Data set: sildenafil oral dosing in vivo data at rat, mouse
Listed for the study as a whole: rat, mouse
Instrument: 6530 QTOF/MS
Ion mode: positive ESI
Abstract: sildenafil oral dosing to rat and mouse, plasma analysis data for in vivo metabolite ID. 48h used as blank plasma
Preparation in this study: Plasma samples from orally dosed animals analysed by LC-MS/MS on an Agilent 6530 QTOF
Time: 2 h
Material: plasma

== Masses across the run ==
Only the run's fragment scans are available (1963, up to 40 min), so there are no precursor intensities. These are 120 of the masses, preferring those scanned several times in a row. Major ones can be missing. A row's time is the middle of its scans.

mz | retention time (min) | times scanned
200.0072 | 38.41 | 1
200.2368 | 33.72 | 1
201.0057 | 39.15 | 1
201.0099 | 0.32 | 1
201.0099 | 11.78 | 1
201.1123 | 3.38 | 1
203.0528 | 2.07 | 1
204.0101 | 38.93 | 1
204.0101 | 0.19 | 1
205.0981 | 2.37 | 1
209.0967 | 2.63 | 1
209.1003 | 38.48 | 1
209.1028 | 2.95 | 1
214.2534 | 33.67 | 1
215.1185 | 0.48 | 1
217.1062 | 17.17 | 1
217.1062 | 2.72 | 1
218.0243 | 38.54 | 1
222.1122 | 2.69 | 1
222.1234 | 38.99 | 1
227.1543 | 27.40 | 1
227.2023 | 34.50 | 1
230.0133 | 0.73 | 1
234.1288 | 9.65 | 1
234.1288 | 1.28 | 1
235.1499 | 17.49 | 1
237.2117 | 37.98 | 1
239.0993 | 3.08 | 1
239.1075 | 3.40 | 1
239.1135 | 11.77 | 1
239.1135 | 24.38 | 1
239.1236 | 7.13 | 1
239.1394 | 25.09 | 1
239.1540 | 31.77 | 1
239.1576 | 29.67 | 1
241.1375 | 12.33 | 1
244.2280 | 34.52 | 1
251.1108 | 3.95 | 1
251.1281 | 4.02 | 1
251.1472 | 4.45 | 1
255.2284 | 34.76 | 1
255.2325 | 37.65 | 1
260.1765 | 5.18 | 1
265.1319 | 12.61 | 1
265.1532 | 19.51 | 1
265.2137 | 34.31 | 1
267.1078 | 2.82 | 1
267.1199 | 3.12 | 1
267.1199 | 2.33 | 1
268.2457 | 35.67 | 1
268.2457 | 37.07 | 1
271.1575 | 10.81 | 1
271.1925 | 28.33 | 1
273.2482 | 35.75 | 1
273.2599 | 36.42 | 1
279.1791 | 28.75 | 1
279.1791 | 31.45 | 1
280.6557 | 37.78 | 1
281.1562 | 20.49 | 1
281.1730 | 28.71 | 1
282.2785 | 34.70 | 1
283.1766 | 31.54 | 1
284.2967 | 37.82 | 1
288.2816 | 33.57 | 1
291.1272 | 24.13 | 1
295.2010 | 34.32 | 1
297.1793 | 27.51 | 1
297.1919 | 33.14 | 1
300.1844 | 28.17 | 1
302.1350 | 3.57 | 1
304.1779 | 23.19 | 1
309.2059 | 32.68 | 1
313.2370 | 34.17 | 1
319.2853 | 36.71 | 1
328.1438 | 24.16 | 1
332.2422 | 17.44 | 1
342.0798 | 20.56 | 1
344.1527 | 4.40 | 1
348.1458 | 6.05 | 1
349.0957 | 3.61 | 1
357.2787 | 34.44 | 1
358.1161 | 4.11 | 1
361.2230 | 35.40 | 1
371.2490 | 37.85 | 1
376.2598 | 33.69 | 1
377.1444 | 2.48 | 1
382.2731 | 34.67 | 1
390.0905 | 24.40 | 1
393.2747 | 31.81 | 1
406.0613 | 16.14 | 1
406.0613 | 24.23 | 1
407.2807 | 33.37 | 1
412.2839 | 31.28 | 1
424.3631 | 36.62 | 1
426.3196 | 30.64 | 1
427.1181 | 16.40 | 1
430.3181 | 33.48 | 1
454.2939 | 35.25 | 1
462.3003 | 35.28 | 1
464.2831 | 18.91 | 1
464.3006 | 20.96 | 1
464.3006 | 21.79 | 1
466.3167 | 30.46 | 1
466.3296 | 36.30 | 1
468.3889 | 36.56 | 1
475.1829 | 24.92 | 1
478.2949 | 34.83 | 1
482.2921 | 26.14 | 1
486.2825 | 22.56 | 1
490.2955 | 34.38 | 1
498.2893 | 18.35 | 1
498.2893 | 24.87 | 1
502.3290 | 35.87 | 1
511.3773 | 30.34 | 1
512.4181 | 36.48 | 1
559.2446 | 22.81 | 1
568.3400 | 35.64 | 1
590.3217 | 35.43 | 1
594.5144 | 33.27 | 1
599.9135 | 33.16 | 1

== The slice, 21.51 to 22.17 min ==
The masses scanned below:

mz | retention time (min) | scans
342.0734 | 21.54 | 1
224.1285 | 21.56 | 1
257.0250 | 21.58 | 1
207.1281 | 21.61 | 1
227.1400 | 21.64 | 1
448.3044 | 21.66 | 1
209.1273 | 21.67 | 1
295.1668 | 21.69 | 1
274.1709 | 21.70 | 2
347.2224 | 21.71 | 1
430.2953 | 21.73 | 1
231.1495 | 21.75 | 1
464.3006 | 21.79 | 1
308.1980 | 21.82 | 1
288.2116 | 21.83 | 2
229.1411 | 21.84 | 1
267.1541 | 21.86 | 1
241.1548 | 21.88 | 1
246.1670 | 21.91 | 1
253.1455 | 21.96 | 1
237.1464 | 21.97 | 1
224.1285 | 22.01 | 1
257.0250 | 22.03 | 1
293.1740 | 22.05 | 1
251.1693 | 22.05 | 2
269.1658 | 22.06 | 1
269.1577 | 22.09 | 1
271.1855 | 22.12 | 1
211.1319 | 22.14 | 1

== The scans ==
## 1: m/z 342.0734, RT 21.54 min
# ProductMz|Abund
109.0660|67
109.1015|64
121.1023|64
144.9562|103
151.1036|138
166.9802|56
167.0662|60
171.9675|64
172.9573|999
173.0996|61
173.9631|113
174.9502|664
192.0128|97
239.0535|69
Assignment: Fragments with one fitting formula: 121.1023 C9H13+, 109.1015 C8H13+. No confident formula. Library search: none.

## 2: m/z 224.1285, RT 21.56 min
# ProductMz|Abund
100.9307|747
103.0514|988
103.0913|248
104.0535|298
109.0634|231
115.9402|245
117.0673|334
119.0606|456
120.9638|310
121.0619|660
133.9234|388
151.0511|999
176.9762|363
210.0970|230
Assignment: Tentative composition C12H18NO3+. Some main peaks are unassigned, so the spectrum may be mixed.

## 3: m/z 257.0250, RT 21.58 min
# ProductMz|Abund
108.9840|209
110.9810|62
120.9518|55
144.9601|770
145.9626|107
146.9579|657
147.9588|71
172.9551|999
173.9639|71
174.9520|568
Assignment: Reads as inorganic or metal-containing ion.

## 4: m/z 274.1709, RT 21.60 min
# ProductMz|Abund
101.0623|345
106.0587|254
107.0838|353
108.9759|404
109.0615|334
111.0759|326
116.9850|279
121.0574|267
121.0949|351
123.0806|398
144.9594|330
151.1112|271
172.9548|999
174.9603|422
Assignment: No confident formula. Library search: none.

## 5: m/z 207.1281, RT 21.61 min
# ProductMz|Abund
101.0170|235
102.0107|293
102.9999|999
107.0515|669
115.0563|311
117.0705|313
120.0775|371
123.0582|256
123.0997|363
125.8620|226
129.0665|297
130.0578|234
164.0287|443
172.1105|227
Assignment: No confident formula. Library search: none.

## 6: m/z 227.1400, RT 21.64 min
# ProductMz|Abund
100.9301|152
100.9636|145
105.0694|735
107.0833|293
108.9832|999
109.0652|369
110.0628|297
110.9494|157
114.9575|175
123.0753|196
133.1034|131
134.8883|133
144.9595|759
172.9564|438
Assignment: Tentative composition C11H19N2O3+. Another ion of the same compound would help confirm this. Some main peaks are unassigned, so the spectrum may be mixed.

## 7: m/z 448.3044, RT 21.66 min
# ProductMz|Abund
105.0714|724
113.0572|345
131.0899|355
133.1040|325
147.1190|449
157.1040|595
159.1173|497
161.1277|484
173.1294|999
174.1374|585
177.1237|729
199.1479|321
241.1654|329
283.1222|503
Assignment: Tentative composition C26H42NO5+. This scan alone may not settle the call. Some main peaks are unassigned, so the spectrum may be mixed.

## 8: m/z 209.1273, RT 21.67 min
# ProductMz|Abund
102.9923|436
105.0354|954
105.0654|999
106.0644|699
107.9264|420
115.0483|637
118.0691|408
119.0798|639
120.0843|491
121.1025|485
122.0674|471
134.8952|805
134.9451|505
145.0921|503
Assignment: Possibly a dimer of the ion at 105.0654. Fragments with one fitting formula: 105.0654 C3H9N2O2+. No confident formula. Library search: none.

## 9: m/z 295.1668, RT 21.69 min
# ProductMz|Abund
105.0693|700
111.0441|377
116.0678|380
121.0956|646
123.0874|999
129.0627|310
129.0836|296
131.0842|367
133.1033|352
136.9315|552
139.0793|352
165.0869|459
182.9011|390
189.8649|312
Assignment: Fragments with one fitting formula: 105.0693 C8H9+. No confident formula. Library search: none.

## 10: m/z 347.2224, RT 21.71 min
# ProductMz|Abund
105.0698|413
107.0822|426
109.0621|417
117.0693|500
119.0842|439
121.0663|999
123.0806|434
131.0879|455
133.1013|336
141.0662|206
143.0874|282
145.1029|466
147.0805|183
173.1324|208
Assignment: The ion is C21H31O4+. This scan alone may not settle the call. Some main peaks are unassigned, so the spectrum may be mixed.

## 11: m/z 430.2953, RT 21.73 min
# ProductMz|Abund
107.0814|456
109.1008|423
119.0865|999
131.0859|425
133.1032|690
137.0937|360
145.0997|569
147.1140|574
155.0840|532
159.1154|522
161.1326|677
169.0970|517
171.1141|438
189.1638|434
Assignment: Tentative composition C26H40NO4+. Some main peaks are unassigned, so the spectrum may be mixed.

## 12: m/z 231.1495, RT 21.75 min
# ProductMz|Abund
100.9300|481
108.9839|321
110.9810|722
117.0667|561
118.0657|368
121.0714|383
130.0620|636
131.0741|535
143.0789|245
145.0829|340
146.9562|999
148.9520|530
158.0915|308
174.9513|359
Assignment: Fragments with one fitting formula: 118.0657 C8H8N+. No confident formula. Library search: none.

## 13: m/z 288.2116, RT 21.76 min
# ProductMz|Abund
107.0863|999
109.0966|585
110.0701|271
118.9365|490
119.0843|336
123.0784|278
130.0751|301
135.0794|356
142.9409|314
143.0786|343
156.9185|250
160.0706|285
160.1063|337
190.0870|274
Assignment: No confident formula. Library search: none.

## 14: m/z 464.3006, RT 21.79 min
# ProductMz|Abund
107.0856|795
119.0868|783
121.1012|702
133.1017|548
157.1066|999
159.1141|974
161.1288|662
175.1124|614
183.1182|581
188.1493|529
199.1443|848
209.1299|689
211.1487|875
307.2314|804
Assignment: The ion is C26H42NO6+. Some main peaks are unassigned, so the spectrum may be mixed.

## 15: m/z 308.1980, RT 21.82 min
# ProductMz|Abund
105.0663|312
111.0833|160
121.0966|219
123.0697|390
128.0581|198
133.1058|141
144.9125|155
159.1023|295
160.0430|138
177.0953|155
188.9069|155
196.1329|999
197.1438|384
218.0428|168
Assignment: Tentative composition C16H26N3O3+. Some main peaks are unassigned, so the spectrum may be mixed.

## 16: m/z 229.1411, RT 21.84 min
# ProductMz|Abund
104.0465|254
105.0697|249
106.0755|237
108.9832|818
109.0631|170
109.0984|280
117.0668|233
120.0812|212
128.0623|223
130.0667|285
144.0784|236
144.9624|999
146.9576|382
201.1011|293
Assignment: Fragments with one fitting formula: 120.0812 C8H10N+. Often a marker: 120.0812 (phenylalanine immonium); isomers are possible. No confident formula. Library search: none.

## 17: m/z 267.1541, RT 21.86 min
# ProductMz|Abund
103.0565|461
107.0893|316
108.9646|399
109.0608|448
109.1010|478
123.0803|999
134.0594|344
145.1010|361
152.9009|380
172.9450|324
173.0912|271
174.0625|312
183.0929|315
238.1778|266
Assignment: Fragments with one fitting formula: 145.1010 C11H13+, 109.1010 C8H13+. No confident formula. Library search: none.

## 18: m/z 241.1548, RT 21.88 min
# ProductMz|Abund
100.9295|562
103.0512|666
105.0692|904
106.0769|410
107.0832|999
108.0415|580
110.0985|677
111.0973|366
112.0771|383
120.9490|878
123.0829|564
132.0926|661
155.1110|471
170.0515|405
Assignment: Tentative composition C12H21N2O3+. This scan alone may not settle the call. Some main peaks are unassigned, so the spectrum may be mixed.

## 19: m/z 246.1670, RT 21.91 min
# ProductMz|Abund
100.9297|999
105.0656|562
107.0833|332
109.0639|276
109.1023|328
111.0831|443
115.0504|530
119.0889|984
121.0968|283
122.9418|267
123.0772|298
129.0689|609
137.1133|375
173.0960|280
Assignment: No confident formula. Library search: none.

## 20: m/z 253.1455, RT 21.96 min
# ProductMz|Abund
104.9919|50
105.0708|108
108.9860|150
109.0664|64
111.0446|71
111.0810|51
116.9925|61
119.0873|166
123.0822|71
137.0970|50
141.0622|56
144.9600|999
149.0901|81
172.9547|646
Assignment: Fragments with one fitting formula: 137.0970 C9H13O+, 111.0810 C7H11O+, 111.0446 C6H7O2+, 105.0708 C8H9+. No confident formula. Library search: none.

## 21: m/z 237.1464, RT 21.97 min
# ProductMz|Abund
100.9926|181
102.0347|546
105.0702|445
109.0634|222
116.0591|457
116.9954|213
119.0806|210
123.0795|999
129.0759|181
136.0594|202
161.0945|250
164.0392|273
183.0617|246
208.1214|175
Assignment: No confident formula. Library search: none.

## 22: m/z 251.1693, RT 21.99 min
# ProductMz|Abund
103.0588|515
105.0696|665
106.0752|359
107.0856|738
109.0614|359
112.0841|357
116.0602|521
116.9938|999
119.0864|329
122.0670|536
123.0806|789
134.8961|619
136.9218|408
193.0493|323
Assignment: No confident formula. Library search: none.

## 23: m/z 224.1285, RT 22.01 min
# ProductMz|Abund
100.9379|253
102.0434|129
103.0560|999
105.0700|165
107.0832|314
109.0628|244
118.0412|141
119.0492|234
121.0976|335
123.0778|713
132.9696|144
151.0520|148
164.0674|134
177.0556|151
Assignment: The ion is C12H18NO3+. Some main peaks are unassigned, so the spectrum may be mixed.

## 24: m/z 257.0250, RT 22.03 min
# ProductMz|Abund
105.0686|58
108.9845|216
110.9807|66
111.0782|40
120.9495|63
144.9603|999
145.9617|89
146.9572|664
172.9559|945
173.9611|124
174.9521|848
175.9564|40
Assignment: Reads as inorganic or metal-containing ion.

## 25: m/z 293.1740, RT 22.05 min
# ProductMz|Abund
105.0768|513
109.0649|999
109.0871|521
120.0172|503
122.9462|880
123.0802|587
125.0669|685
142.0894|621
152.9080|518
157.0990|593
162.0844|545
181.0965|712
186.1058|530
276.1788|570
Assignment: No confident formula. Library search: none.

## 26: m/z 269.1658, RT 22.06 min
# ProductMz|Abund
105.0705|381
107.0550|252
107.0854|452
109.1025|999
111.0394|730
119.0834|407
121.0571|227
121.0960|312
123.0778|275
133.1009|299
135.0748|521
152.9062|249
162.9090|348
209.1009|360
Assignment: Tentative composition C17H21N2O+. Some main peaks are unassigned, so the spectrum may be mixed.

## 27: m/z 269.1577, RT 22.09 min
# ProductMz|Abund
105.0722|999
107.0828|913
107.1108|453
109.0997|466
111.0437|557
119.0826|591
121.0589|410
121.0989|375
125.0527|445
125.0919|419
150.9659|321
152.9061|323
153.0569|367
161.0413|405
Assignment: Tentative composition C15H25O2S+. Some main peaks are unassigned, so the spectrum may be mixed.

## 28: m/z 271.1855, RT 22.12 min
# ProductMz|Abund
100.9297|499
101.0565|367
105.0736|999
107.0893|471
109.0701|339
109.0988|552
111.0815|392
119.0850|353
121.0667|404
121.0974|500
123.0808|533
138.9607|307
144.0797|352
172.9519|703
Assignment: Fragments with one fitting formula: 111.0815 C7H11O+. No confident formula. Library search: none.

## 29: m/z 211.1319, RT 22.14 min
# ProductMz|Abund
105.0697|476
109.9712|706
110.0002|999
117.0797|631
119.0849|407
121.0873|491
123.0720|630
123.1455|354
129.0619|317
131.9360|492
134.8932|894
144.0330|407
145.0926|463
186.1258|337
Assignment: Fragments with one fitting formula: 119.0849 C9H11+, 105.0697 C8H9+. No confident formula. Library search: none.

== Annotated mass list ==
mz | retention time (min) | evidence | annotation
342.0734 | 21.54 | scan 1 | unknown
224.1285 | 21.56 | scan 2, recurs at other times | tentatively C12H18NO3+ (the spectrum may be mixed) (perhaps background, or a peak's tail)
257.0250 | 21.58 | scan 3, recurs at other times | probably an inorganic or metal-containing ion (perhaps background, or a peak's tail)
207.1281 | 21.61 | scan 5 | unknown
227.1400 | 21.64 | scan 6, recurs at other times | tentatively C11H19N2O3+ (the spectrum may be mixed) (perhaps background, or a peak's tail)
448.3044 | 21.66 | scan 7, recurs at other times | tentatively C26H42NO5+ (the spectrum may be mixed) (perhaps background, or a peak's tail)
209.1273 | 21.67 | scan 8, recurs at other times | unknown (perhaps background, or a peak's tail)
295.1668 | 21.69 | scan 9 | unknown
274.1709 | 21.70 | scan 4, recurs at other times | unknown (perhaps background, or a peak's tail)
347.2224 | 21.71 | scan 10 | probably C21H31O4+ (the spectrum may be mixed)
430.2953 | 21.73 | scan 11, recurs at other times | tentatively C26H40NO4+ (the spectrum may be mixed) (perhaps background, or a peak's tail)
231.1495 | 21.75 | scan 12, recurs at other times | unknown (perhaps background, or a peak's tail)
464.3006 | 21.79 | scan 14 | probably C26H42NO6+ (the spectrum may be mixed)
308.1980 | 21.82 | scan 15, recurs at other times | tentatively C16H26N3O3+ (the spectrum may be mixed) (perhaps background, or a peak's tail)
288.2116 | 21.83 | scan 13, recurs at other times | unknown (perhaps background, or a peak's tail)
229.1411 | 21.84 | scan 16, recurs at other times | unknown (perhaps background, or a peak's tail)
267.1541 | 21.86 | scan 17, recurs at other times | unknown (perhaps background, or a peak's tail)
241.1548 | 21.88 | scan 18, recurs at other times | tentatively C12H21N2O3+ (the spectrum may be mixed) (perhaps background, or a peak's tail)
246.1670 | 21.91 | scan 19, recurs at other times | unknown (perhaps background, or a peak's tail)
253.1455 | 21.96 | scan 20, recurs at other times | unknown (perhaps background, or a peak's tail)
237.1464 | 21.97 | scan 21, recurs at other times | unknown (perhaps background, or a peak's tail)
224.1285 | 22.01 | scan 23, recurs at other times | probably C12H18NO3+ (the spectrum may be mixed) (perhaps background, or a peak's tail)
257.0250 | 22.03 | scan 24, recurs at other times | probably an inorganic or metal-containing ion (perhaps background, or a peak's tail)
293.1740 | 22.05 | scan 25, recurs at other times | unknown (perhaps background, or a peak's tail)
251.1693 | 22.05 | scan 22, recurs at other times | unknown (perhaps background, or a peak's tail)
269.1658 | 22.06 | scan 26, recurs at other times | tentatively C17H21N2O+ (the spectrum may be mixed) (perhaps background, or a peak's tail)
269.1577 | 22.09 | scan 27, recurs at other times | tentatively C15H25O2S+ (the spectrum may be mixed) (perhaps background, or a peak's tail)
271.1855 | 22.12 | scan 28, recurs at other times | unknown (perhaps background, or a peak's tail)
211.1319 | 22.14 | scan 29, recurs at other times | unknown (perhaps background, or a peak's tail)